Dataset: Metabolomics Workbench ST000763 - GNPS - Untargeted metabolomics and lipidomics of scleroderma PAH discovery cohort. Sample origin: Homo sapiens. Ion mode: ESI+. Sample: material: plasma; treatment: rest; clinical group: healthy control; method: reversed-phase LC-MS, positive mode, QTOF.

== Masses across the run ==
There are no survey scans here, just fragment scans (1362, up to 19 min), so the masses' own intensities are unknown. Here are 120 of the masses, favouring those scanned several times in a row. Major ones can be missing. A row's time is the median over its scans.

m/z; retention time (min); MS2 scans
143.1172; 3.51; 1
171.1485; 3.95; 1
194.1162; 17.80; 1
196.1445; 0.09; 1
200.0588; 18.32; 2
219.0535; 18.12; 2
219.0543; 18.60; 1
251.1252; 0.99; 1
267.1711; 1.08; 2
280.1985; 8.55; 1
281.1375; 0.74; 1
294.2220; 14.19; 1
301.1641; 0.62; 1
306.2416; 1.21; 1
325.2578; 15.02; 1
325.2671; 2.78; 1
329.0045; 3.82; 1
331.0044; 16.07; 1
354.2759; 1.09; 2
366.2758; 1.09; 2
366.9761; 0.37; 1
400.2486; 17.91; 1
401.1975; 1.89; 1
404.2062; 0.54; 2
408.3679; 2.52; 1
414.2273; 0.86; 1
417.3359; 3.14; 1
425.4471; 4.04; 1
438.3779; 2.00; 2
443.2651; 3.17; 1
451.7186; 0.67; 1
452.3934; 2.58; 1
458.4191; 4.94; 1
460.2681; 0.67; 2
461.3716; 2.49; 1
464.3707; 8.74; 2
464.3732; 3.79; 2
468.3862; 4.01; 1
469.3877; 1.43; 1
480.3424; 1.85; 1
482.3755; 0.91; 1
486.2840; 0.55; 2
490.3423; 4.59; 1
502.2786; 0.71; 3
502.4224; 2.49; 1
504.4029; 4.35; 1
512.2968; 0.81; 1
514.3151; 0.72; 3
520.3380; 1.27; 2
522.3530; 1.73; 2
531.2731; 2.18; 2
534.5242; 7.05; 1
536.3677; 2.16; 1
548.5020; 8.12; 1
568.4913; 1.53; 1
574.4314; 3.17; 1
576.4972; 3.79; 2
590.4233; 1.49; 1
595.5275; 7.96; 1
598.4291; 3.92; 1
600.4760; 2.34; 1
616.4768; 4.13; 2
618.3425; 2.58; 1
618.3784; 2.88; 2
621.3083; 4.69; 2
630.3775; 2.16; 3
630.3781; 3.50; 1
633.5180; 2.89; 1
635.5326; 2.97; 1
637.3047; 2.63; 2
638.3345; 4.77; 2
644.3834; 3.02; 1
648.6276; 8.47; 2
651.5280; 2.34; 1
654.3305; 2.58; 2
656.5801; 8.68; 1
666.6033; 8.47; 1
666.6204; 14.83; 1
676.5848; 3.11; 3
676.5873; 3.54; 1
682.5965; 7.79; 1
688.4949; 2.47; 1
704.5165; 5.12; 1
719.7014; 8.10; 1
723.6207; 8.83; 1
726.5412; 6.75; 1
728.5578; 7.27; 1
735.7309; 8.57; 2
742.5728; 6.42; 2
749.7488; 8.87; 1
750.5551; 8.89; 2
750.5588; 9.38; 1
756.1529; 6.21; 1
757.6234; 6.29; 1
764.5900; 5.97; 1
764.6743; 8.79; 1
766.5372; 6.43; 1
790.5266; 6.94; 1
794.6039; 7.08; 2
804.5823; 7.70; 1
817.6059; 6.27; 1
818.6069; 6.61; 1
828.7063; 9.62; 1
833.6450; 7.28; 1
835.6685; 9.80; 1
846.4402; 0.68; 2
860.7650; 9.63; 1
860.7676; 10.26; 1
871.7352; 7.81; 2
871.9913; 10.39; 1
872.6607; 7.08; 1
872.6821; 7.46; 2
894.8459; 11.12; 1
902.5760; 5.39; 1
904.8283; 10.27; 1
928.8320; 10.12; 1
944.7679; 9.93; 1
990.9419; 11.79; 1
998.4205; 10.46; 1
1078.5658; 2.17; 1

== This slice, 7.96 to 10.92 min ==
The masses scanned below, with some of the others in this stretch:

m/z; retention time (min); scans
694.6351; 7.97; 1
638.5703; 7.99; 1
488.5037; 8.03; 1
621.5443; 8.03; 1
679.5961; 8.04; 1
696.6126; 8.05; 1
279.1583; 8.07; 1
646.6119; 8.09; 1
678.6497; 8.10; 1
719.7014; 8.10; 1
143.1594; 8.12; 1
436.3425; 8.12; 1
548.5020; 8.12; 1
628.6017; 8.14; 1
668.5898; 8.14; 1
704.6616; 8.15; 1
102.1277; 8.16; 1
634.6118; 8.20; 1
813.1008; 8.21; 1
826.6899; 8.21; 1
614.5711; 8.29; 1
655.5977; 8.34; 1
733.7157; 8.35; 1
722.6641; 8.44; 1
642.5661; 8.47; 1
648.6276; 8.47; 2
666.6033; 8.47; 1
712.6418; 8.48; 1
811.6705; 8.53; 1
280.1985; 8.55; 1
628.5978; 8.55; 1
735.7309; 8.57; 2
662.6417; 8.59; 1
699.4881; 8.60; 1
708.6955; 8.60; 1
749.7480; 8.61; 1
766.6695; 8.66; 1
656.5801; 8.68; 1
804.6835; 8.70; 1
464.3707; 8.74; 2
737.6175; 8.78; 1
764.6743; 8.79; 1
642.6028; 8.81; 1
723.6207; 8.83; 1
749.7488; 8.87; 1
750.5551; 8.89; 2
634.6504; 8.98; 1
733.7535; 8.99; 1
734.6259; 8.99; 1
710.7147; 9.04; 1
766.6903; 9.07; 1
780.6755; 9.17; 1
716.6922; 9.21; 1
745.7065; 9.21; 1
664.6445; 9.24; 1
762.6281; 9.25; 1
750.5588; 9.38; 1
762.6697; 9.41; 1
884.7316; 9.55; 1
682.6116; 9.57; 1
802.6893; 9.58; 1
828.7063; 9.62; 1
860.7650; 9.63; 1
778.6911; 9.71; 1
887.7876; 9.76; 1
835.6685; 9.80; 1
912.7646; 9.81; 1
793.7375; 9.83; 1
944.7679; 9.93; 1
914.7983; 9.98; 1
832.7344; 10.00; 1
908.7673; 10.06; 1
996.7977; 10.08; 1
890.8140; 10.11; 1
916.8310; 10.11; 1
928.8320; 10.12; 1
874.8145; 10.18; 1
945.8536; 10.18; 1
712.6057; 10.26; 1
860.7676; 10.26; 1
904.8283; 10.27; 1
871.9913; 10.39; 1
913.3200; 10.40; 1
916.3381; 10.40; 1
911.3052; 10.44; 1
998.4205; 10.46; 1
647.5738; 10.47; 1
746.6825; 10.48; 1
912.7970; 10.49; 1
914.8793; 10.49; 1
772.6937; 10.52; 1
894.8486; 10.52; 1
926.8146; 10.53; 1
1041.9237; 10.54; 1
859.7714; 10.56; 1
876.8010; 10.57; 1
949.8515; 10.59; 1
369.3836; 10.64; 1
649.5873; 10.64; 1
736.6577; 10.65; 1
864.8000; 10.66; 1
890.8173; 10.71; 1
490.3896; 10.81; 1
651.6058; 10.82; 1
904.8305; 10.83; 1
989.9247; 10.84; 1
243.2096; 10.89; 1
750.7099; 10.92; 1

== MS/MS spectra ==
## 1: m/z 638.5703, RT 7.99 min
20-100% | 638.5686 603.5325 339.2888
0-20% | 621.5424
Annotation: Lipid: DG 18:1_18:1 (C39H72O5, [M+NH4]+).
Peak formulas, by exact mass:
339.2888 = C21H39O3+
603.5325 = C39H71O4+
621.5424 = C39H73O5+
638.5686 = C39H76NO5+ (precursor)

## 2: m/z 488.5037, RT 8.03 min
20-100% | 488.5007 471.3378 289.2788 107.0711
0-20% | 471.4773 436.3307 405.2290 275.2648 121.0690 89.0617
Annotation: Ion formula probably C30H66NO3+.

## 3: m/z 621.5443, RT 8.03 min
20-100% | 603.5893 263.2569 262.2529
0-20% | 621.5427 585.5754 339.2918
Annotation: Comes out with scan 1, and together they fit one molecule, C39H72O5, as [M+NH4]+ there and [M+H]+ here. That would make the ion C39H73O5+.

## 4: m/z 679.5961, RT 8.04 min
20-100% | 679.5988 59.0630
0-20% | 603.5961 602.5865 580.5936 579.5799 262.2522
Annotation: Ion formula probably C41H79N2O5+. Another ion of the same compound would help confirm this.

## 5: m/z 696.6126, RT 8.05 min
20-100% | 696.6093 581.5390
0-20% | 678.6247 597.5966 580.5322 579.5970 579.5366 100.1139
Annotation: C42H82NO6+; most likely C42H81NO6 as [M+H]+. No structure assigned. Confidence 0.83. Class: Glycerolipids.
Peak formulas, by exact mass:
579.5366 = C37H71O4+
580.5322 = C36H70NO4+
696.6093 = C42H82NO6+ (precursor)

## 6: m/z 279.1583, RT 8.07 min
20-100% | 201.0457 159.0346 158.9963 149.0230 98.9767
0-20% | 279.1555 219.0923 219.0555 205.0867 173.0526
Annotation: Probably not a sample metabolite as such: calcium adduct ion, CaC10H27N2O4+. Confidence 0.73.

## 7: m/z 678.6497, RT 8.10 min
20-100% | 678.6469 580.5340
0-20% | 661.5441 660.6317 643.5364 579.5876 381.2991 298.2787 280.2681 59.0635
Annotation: Likely inorganic or metal-containing ion. This scan alone may not settle the call. Confidence 0.65.

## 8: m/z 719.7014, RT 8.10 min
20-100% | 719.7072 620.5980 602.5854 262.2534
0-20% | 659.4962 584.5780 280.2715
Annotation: Tentative formulas, best first: C46H91N2O3+ 0.75. If right, neutral C46H90N2O3, [M+H]+. Assuming C46H91N2O3+: peaks explained: 620.5980 C40H78NO3+, 602.5854 C40H76NO2+, 262.2534 C18H32N+.

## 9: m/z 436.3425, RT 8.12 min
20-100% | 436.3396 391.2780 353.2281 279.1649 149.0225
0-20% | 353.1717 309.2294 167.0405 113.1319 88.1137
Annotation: Ion formula probably C26H46NO4+. This scan alone may not settle the call.

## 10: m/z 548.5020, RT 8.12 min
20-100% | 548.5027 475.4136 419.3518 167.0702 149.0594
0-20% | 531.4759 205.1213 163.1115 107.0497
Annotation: [M+NH4]+ of C35H62O3; probably Irganox 1076, CCCCCCCCCCCCCCCCCCOC(=O)CCc1cc(C(C)(C)C)c(O)c(C(C)(C)C)c1 or a near isomer. Confidence 0.87.
Chance of each structure for C35H62O3 [M+NH4]+:
Irganox 1076, CCCCCCCCCCCCCCCCCCOC(=O)CCc1cc(C(C)(C)C)c(O)c(C(C)(C)C)c1: 0.39
octadecyl 3-(2,3-ditert-butyl-4-hydroxyphenyl)propanoate, CCCCCCCCCCCCCCCCCCOC(=O)CCc1ccc(O)c(C(C)(C)C)c1C(C)(C)C: 0.03
not listed: 0.58
Peak formulas, by exact mass:
107.0497 = C7H7O+
149.0594 = C9H9O2+
163.1115 = C11H15O+
167.0702 = C9H11O3+
205.1213 = C13H17O2+
419.3518 = C27H47O3+
475.4136 = C31H55O3+
531.4759 = C35H63O3+
548.5027 = C35H66NO3+ (precursor)

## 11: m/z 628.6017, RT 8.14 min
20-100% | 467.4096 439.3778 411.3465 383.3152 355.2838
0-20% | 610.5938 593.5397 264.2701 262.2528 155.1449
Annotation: Ion formula probably C42H78NO2+. This scan alone may not settle the call. Much of the strong signal is not assigned to this ion.

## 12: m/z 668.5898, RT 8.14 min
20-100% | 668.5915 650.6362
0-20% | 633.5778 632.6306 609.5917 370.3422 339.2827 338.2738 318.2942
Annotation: Ion formula probably C42H79NNaO3+. Another ion of the same compound would help confirm this.

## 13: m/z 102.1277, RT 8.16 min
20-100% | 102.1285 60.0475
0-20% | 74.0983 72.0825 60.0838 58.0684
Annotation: Ion formula probably C6H16N+.

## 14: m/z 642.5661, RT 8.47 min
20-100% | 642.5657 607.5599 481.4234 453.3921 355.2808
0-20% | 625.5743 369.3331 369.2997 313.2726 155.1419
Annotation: Lipid: TG 35:0 (C38H72O6, [M+NH4]+). Only the total of carbons and double bonds is known.
Peak formulas, by exact mass:
313.2726 = C19H37O3+
369.2997 = C22H41O4+
453.3921 = C28H53O4+
481.4234 = C30H57O4+
642.5657 = C38H76NO6+ (precursor)

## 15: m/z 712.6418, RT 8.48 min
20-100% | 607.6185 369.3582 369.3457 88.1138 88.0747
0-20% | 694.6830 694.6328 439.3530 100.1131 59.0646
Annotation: Ion formula probably C43H86NO6+.

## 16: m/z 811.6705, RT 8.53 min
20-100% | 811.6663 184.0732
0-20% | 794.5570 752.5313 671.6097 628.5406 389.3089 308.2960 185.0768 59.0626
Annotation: Likely the lipid SM 42:3;O2 (C47H91N2O6P, [M+H]+). Confidence 0.80.
Peak formulas, by exact mass:
184.0732 = C5H15NO4P+
308.2960 = C20H38NO+
628.5406 = C37H75NO4P+
811.6663 = C47H92N2O6P+ (precursor)

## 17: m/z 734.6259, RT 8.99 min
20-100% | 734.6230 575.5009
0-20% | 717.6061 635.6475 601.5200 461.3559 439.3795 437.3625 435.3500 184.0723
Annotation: The ion is best explained as C45H84NO6+.
Peak formulas, by exact mass:
437.3625 = C27H49O4+
439.3795 = C27H51O4+
575.5009 = C37H67O4+
601.5200 = C39H69O4+
717.6061 = C45H81O6+
734.6230 = C45H84NO6+ (precursor)

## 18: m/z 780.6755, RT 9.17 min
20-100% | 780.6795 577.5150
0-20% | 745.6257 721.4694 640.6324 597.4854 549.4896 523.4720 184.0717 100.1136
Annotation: Not annotated.

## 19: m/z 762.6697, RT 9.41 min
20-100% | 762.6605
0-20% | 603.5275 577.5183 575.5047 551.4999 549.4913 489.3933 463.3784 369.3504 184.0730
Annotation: No confident match or formula.

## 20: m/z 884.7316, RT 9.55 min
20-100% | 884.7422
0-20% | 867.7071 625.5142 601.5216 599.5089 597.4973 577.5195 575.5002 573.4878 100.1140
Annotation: Composition C55H98NO7+; not identified further. Confidence 0.99. Class: Glycerolipids.
Peak formulas, by exact mass:
573.4878 = C37H65O4+
575.5002 = C37H67O4+
577.5195 = C37H69O4+
601.5216 = C39H69O4+
867.7071 = C55H95O7+
884.7422 = C55H98NO7+ (precursor)

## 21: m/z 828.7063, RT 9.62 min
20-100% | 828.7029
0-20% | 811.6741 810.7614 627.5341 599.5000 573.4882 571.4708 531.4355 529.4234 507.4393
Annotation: [M+NH4]+ of TG 49:5, C52H90O6 (rule-based lipid annotation).
Peak formulas, by exact mass:
507.4393 = C32H59O4+
529.4234 = C34H57O4+
571.4708 = C37H63O4+
573.4882 = C37H65O4+
599.5000 = C39H67O4+
627.5341 = C41H71O4+
828.7029 = C52H94NO6+ (precursor)

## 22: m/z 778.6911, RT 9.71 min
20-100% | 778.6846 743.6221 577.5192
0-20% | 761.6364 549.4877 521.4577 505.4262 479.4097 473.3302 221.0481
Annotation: Precursor ion composition C48H92NO6+; no structure assigned.
Peak formulas, by exact mass:
479.4097 = C30H55O4+
505.4262 = C32H57O4+
521.4577 = C33H61O4+
549.4877 = C35H65O4+
577.5192 = C37H69O4+
778.6846 = C48H92NO6+ (precursor)

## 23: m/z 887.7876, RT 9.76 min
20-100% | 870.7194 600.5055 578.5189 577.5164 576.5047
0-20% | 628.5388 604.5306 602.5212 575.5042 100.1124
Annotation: Composition C56H104NO6+; not identified further. The selected precursor is its M+1 isotope peak.

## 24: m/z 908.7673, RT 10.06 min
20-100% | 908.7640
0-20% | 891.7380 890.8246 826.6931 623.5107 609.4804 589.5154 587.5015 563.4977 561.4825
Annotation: Composition C58H102NO6+; not identified further. Confidence 0.98. Class: Glycerolipids.
Peak formulas, by exact mass:
587.5015 = C38H67O4+
589.5154 = C38H69O4+
623.5107 = C37H69NO6+•
826.6931 = C52H92NO6+
891.7380 = C58H99O6+
908.7640 = C58H102NO6+ (precursor)

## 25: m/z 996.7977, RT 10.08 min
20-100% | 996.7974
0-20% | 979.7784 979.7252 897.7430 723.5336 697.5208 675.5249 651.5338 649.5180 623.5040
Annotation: Level 3: TG 62:12 | C65H102O6 | [M+NH4]+.
Peak formulas, by exact mass:
623.5040 = C41H67O4+
649.5180 = C43H69O4+
651.5338 = C43H71O4+
675.5249 = C44H69NO4+•
697.5208 = C47H69O4+
723.5336 = C49H71O4+
897.7430 = C64H97O2+
979.7784 = C65H103O6+
996.7974 = C65H106NO6+ (precursor)

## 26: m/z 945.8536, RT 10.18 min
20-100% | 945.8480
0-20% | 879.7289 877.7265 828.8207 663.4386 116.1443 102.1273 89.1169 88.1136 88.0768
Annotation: Low-mass fragments fit 116.1443 C7H18N+, 102.1273 C6H16N+.

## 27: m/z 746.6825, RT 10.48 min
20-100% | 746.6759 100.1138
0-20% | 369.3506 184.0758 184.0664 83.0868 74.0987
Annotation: The ion is best explained as C51H88NO2+.
Peak formulas, by exact mass:
184.0758 = C12H10NO+
369.3506 = C27H45+
746.6759 = C51H88NO2+ (precursor)

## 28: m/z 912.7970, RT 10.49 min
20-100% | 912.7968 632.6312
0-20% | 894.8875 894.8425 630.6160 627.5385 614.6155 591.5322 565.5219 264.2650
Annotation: Composition C58H106NO6+; not identified further. Confidence 0.91.
Peak formulas, by exact mass:
591.5322 = C38H71O4+
627.5385 = C41H71O4+
630.6160 = C42H80NO2+
632.6312 = C42H82NO2+
912.7968 = C58H106NO6+ (precursor)

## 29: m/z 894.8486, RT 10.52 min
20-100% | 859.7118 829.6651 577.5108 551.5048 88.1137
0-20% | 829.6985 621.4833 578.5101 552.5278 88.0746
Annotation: Ion formula probably C56H112NO6+.

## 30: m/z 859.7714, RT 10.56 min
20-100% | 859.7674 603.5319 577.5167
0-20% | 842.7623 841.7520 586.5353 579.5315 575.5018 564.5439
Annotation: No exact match. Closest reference: TG 52:2 ([M+NH4]+ 876.8015), shifted by -17.0265 (-H3N). Ion formula C55H103O6+. Treat the relationship as a lead only.
Peak formulas, by exact mass:
575.5018 = C37H67O4+
577.5167 = C37H69O4+
579.5315 = C37H71O4+
603.5319 = C39H71O4+
859.7674 = C55H103O6+ (precursor)

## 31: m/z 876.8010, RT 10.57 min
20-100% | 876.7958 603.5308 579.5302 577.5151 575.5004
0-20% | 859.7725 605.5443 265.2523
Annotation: Lipid: TG 52:2 (C55H102O6, [M+NH4]+).
Peak formulas, by exact mass:
265.2523 = C18H33O+
575.5004 = C37H67O4+
859.7725 = C55H103O6+
876.7958 = C55H106NO6+ (precursor)

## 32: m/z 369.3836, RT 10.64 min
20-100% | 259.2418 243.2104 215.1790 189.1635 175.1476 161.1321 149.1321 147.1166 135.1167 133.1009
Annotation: Ion formula probably C23H49N2O+. The call may need more than this one scan. Confidence 0.56.
Chance of each structure for C23H48N2O [M+H]+:
Stearamidopropyl dimethylamine, CCCCCCCCCCCCCCCCCC(=O)NCCCN(C)C: 0.42
not listed: 0.58
Peak formulas, by exact mass:
133.1009 = C10H13+
135.1167 = C10H15+
147.1166 = C11H15+
149.1321 = C11H17+
161.1321 = C12H17+
175.1476 = C13H19+
189.1635 = C14H21+

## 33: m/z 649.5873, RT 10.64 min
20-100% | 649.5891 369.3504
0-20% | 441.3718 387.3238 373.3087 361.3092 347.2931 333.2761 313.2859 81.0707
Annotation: Tentatively the lipid CE 18:2 (C45H76O2, [M+H]+). Confidence 0.57.
Peak formulas, by exact mass:
81.0707 = C6H9+
347.2931 = C23H39O2+
361.3092 = C24H41O2+
369.3504 = C27H45+
373.3087 = C25H41O2+
387.3238 = C26H43O2+
441.3718 = C30H49O2+
649.5891 = C45H77O2+ (precursor)

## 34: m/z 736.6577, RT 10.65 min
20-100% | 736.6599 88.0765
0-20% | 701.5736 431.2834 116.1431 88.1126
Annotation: Low-mass fragments fit 116.1431 C7H18N+, 88.1126 C5H14N+, 88.0765 C4H10NO+.

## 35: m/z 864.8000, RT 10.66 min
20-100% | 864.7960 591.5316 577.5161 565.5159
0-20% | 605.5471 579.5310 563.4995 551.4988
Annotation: [M+NH4]+ of TG 51:1, C54H102O6 (rule-based lipid annotation).
Peak formulas, by exact mass:
565.5159 = C36H69O4+
577.5161 = C37H69O4+
591.5316 = C38H71O4+
605.5471 = C39H73O4+
864.7960 = C54H106NO6+ (precursor)

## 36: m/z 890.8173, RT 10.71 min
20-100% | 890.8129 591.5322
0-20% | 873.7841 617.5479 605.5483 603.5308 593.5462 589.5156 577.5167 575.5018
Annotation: triacylglycerol; TG 53:2; C56H104O6; [M+NH4]+.
Peak formulas, by exact mass:
575.5018 = C37H67O4+
577.5167 = C37H69O4+
589.5156 = C38H69O4+
591.5322 = C38H71O4+
605.5483 = C39H73O4+
617.5479 = C40H73O4+
890.8129 = C56H108NO6+ (precursor)

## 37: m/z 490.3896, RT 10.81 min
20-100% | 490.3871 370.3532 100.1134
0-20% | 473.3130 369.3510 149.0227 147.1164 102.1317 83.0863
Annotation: Composition C30H52NO4+; not identified further. This scan alone may not settle the call.

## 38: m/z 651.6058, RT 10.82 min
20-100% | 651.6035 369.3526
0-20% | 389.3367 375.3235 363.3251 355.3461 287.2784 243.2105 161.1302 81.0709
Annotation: Tentatively the lipid CE 18:1 (C45H78O2, [M+H]+). Confidence 0.58.
Peak formulas, by exact mass:
81.0709 = C6H9+
243.2105 = C18H27+
363.3251 = C24H43O2+
369.3526 = C27H45+
375.3235 = C25H43O2+
651.6035 = C45H79O2+ (precursor)

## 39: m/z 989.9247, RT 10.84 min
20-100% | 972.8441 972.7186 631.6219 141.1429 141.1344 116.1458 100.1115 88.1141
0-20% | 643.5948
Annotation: Ion formula probably C63H122NO6+. The selected precursor is its M+1 isotope peak.

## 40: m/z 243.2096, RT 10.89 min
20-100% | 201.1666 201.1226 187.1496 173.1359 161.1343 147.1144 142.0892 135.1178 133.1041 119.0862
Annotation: Low-mass fragments fit 135.1178 C10H15+, 119.0862 C9H11+.

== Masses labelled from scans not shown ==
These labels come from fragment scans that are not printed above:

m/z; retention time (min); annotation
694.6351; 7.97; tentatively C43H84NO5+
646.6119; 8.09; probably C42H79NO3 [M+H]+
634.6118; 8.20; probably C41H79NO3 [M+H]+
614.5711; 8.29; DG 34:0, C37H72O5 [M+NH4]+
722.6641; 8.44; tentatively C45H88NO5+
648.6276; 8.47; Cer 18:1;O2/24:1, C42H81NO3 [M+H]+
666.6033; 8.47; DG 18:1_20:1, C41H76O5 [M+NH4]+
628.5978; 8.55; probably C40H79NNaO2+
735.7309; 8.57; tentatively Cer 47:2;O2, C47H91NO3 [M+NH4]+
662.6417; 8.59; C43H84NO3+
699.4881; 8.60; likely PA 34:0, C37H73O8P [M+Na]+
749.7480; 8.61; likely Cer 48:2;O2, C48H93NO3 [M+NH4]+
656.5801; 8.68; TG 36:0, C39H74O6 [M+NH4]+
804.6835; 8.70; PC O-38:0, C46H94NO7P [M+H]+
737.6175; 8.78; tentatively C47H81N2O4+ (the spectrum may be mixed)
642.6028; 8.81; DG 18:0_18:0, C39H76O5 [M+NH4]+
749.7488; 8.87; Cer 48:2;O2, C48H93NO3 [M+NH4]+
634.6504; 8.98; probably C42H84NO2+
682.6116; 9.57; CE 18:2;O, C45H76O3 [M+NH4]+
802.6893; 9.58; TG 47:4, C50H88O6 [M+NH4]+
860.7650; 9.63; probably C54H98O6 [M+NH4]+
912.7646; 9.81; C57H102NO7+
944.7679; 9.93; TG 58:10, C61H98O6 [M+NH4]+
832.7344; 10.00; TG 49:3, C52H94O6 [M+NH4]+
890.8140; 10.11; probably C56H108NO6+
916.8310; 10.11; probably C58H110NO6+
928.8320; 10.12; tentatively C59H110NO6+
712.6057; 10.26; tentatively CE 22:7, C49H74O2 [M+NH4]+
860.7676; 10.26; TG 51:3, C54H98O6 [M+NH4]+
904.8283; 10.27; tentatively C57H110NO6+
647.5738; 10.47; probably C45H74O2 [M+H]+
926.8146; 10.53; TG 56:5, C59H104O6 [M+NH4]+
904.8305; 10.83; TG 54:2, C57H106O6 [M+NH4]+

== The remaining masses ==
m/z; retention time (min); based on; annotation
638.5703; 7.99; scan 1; DG 18:1_18:1, C39H72O5 [M+NH4]+
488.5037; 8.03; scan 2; tentatively C30H66NO3+
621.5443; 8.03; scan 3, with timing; probably [M+H]+ of the molecule that gives 638.5703 (DG 18:1_18:1)
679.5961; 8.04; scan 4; tentatively C41H79N2O5+
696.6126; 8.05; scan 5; probably C42H81NO6 [M+H]+
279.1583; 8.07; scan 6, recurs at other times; probably a calcium adduct ion (perhaps background, or a peak's tail)
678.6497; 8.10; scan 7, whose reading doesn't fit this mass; unassigned
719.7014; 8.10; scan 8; unassigned
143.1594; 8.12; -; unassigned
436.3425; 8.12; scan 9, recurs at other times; tentatively C26H46NO4+ (perhaps background, or a peak's tail)
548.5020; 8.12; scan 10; likely Irganox 1076 or an isomer, C35H62O3 [M+NH4]+, usually a lab contaminant
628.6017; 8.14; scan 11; tentatively C42H78NO2+ (the spectrum may be mixed)
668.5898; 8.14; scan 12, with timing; probably [M+Na]+ of the molecule that gives 646.6119 (C42H79NO3)
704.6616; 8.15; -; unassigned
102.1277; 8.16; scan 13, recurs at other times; tentatively C6H16N+ (perhaps background, or a peak's tail)
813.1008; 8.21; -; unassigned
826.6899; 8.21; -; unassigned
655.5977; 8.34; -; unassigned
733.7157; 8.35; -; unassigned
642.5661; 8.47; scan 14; TG 35:0, C38H72O6 [M+NH4]+
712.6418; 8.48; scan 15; tentatively C43H86NO6+
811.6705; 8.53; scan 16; likely SM 42:3;O2, C47H91N2O6P [M+H]+
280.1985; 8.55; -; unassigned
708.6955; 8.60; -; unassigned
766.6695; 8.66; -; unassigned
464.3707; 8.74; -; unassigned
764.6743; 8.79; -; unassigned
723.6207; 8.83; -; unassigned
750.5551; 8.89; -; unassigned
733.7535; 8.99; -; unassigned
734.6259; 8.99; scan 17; C45H84NO6+
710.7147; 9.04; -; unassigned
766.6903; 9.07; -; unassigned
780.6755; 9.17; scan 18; unassigned
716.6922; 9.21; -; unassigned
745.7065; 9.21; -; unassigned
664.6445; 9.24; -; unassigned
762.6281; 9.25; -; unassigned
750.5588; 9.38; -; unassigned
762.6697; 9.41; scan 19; unassigned
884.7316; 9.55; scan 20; C55H98NO7+
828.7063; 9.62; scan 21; TG 49:5, C52H90O6 [M+NH4]+
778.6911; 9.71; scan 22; C48H92NO6+
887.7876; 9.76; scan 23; perhaps an isotope peak of C56H104NO6+
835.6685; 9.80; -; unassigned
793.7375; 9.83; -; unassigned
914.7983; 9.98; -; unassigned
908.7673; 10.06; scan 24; C58H102NO6+
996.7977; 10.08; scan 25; TG 62:12, C65H102O6 [M+NH4]+
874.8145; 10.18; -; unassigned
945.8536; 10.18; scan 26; unassigned
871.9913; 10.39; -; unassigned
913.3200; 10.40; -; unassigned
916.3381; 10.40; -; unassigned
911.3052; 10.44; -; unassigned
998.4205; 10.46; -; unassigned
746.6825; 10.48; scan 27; C51H88NO2+
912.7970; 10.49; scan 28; C58H106NO6+
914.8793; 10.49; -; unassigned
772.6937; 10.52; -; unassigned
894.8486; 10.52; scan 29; tentatively C56H112NO6+
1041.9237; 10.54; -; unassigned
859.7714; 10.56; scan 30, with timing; probably [M+H]+ of the molecule that gives 876.8010 (TG 52:2)
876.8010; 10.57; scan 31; TG 52:2, C55H102O6 [M+NH4]+
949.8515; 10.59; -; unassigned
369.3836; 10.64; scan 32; tentatively C23H49N2O+
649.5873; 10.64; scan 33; tentatively CE 18:2, C45H76O2 [M+H]+
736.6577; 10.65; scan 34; unassigned
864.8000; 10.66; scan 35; TG 51:1, C54H102O6 [M+NH4]+
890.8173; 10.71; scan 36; TG 53:2, C56H104O6 [M+NH4]+
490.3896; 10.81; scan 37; probably C30H52NO4+
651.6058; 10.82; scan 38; tentatively CE 18:1, C45H78O2 [M+H]+
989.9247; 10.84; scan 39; perhaps an isotope peak of C63H122NO6+
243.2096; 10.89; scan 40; unassigned
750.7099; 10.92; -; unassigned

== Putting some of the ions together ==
- At 7.99 min, 2 masses probably come from one molecule, DG 18:1_18:1 (C39H72O5): 638.5703 [M+NH4]+ and 621.5443 [M+H]+.
- At 8.09 min, 2 masses probably come from one molecule, C42H79NO3: 646.6119 [M+H]+ and 668.5898 [M+Na]+.
- At 10.57 min, 2 masses probably come from one molecule, TG 52:2 (C55H102O6): 876.8010 [M+NH4]+ and 859.7714 [M+H]+.